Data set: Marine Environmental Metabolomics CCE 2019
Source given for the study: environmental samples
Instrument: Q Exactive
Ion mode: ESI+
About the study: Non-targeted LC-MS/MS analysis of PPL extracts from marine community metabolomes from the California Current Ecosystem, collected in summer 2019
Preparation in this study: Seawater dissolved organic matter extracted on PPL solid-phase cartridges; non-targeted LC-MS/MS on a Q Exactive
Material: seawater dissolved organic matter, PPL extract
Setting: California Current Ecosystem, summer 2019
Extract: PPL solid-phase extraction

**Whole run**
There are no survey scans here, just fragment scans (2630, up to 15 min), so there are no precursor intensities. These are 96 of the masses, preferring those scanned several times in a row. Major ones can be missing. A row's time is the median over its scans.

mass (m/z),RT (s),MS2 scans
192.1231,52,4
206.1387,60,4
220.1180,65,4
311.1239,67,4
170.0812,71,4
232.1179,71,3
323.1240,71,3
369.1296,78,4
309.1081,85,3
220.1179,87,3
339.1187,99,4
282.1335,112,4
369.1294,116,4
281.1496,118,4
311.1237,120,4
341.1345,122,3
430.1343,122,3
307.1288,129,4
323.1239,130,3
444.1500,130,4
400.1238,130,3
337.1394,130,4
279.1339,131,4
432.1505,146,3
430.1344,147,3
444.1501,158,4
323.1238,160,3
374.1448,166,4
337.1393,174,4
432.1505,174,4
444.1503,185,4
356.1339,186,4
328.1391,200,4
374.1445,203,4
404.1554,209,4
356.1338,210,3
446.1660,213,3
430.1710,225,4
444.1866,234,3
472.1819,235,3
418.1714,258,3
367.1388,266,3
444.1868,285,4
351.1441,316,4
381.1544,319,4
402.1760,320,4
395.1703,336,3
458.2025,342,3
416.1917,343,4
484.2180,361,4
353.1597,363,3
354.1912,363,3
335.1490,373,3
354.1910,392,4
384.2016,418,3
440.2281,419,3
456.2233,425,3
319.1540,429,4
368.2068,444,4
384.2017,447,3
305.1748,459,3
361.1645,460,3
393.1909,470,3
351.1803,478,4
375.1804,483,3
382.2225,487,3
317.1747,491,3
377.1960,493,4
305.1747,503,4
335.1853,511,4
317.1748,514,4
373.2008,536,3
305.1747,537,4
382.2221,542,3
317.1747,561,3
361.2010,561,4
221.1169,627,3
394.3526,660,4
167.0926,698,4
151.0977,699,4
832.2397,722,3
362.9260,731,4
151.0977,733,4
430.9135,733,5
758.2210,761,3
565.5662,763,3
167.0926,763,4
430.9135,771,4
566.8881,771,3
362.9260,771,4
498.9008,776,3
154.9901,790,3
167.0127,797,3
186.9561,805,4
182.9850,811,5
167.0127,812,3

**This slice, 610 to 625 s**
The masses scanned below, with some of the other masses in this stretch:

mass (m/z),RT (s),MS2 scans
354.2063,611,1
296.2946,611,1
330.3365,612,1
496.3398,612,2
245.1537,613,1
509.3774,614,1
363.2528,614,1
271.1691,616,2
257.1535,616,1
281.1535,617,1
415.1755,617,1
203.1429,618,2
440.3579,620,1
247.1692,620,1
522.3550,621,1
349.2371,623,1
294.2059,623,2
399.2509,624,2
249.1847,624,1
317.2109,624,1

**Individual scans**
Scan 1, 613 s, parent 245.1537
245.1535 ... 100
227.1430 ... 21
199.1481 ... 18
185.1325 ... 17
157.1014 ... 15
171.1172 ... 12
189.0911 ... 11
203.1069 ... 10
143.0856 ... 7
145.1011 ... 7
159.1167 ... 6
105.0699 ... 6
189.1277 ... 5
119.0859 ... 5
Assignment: Ion formula C16H21O2+; adduct and structure open. Estimated probability 1.00.
Assigned peaks: m/z 245.1535 C16H21O2+ (precursor) | m/z 227.1430 C16H19O+ loss of H2O | m/z 203.1069 C13H15O2+ loss of C3H6 | m/z 199.1481 C15H19+ loss of CH2O2 | m/z 189.1277 C13H17O+ loss of C3H4O | m/z 189.0911 C12H13O2+ loss of C4H8 | m/z 185.1325 C14H17+ loss of C2H4O2 | m/z 171.1172 C13H15+ loss of C3H6O2 | m/z 159.1167 C12H15+ loss of C4H6O2 | m/z 143.0856 C11H11+ | m/z 119.0859 C9H11+ | m/z 105.0699 C8H9+

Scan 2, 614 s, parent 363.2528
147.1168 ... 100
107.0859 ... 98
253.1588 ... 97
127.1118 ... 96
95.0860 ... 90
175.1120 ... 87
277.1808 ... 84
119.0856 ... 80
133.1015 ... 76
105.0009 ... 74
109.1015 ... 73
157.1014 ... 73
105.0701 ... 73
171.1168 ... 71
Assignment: Ion formula C22H35O4+; adduct and structure open. Estimated probability 1.00.
Assigned peaks: m/z 277.1808 C17H25O3+ loss of C5H10O | m/z 175.1120 C12H15O+ | m/z 171.1168 C13H15+ | m/z 147.1168 C11H15+ | m/z 133.1015 C10H13+ | m/z 127.1118 C8H15O+ | m/z 119.0856 C9H11+ | m/z 109.1015 C8H13+ | m/z 107.0859 C8H11+ | m/z 105.0701 C8H9+ | m/z 95.0860 C7H11+

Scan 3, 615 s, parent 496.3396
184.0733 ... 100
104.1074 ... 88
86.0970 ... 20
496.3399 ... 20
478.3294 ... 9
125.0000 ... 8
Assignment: LPC 16:0, C24H50NO7P, [M+H]+; lysophosphatidylcholine by its class-specific fragments. The spectrum gives chain length, not branching or attachment site.
Assigned peaks: m/z 496.3399 C24H51NO7P+ (precursor) | m/z 478.3294 C24H49NO6P+ loss of H2O | m/z 184.0733 C5H15NO4P+ | m/z 125.0000 C2H6O4P+ | m/z 104.1074 C5H14NO+ | m/z 86.0970 C5H12N+

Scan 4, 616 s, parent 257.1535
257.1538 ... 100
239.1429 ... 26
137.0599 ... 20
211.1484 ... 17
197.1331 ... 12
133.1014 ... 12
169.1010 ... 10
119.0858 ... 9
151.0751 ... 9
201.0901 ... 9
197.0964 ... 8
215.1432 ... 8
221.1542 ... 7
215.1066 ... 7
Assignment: Ion formula C17H21O2+; adduct and structure open. Estimated probability 0.99.
Assigned peaks: m/z 257.1538 C17H21O2+ (precursor) | m/z 239.1429 C17H19O+ loss of H2O | m/z 215.1432 C15H19O+ loss of C2H2O | m/z 215.1066 C14H15O2+ loss of C3H6 | m/z 211.1484 C16H19+ loss of CH2O2 | m/z 197.1331 C15H17+ loss of C2H4O2 | m/z 197.0964 C14H13O+ loss of C3H8O | m/z 169.1010 C13H13+ loss of C4H8O2 | m/z 151.0751 C9H11O2+ | m/z 137.0599 C8H9O2+ | m/z 133.1014 C10H13+ | m/z 119.0858 C9H11+

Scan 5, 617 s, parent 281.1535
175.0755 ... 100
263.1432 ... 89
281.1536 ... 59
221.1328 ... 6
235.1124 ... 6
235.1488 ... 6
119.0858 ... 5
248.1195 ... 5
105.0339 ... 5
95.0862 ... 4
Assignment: C19H21O2+; most likely C19H20O2 as [M+H]+. No structure assigned. Estimated probability 0.81.
Assigned peaks: m/z 281.1536 C19H21O2+ (precursor) | m/z 263.1432 C19H19O+ loss of H2O | m/z 235.1488 C18H19+ loss of CH2O2 | m/z 235.1124 C17H15O+ loss of C2H6O | m/z 221.1328 C17H17+ loss of C2H4O2 | m/z 175.0755 C11H11O2+ | m/z 119.0858 C9H11+ | m/z 105.0339 C7H5O+ | m/z 95.0862 C7H11+

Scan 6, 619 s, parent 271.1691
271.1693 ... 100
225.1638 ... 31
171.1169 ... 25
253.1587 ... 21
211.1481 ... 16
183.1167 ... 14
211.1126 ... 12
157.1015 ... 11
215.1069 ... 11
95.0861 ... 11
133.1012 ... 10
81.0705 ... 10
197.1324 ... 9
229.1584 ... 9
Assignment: Ion formula C18H23O2+; adduct and structure open. Estimated probability 1.00.
Assigned peaks: m/z 271.1693 C18H23O2+ (precursor) | m/z 253.1587 C18H21O+ loss of H2O | m/z 225.1638 C17H21+ loss of CH2O2 | m/z 215.1069 C14H15O2+ loss of C4H8 | m/z 211.1481 C16H19+ loss of C2H4O2 | m/z 211.1126 C15H15O+ loss of C3H8O | m/z 197.1324 C15H17+ loss of C3H6O2 | m/z 183.1167 C14H15+ loss of C4H8O2 | m/z 171.1169 C13H15+ | m/z 133.1012 C10H13+ | m/z 95.0861 C7H11+ | m/z 81.0705 C6H9+

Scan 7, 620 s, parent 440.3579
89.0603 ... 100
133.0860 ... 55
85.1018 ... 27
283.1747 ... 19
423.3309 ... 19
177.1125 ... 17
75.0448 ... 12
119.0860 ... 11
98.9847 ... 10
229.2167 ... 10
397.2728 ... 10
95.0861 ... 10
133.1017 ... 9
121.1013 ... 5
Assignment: C22H50NO7+; most likely C22H46O7 as [M+NH4]+. No structure assigned. Estimated probability 0.95. Class: Organooxygen compounds.
Assigned peaks: m/z 229.2167 C14H29O2+ | m/z 177.1125 C8H17O4+ | m/z 133.1017 C10H13+ | m/z 133.0860 C6H13O3+ | m/z 121.1013 C9H13+ | m/z 119.0860 C9H11+ | m/z 95.0861 C7H11+ | m/z 89.0603 C4H9O2+ | m/z 85.1018 C6H13+ | m/z 75.0448 C3H7O2+
Ranked candidates for C22H46O7 [M+NH4]+: CCCCCCCCCCOCCOCCOCCOCCOCCOCCO (0.44) | CC(C)CCCCCCCOCCOCCOCCOCCOCCOCCO (0.05) | not listed (0.51)

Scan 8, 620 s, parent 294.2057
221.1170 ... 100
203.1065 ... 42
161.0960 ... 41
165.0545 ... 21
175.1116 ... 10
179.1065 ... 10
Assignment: Ion formula C17H28NO3+; adduct and structure open. Estimated probability 1.00.
Assigned peaks: m/z 221.1170 C13H17O3+ loss of C4H11N | m/z 179.1065 C11H15O2+ | m/z 175.1116 C12H15O+ | m/z 165.0545 C9H9O3+ | m/z 161.0960 C11H13O+

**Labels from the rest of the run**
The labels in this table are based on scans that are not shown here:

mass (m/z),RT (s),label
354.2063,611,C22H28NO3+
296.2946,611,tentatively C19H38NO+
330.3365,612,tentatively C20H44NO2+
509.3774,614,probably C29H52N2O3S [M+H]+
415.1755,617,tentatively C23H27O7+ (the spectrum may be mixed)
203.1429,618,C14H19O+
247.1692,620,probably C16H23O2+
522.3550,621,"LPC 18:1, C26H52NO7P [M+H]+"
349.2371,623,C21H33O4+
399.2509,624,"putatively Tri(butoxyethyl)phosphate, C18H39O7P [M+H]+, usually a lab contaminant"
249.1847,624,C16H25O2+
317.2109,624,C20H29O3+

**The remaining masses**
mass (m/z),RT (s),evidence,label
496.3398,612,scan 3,"LPC 16:0, C24H50NO7P [M+H]+"
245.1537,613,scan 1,C16H21O2+
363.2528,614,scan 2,C22H35O4+
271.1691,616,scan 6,C18H23O2+
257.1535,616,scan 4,C17H21O2+
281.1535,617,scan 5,probably C19H20O2 [M+H]+
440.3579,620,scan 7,probably C22H46O7 [M+NH4]+
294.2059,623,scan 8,C17H28NO3+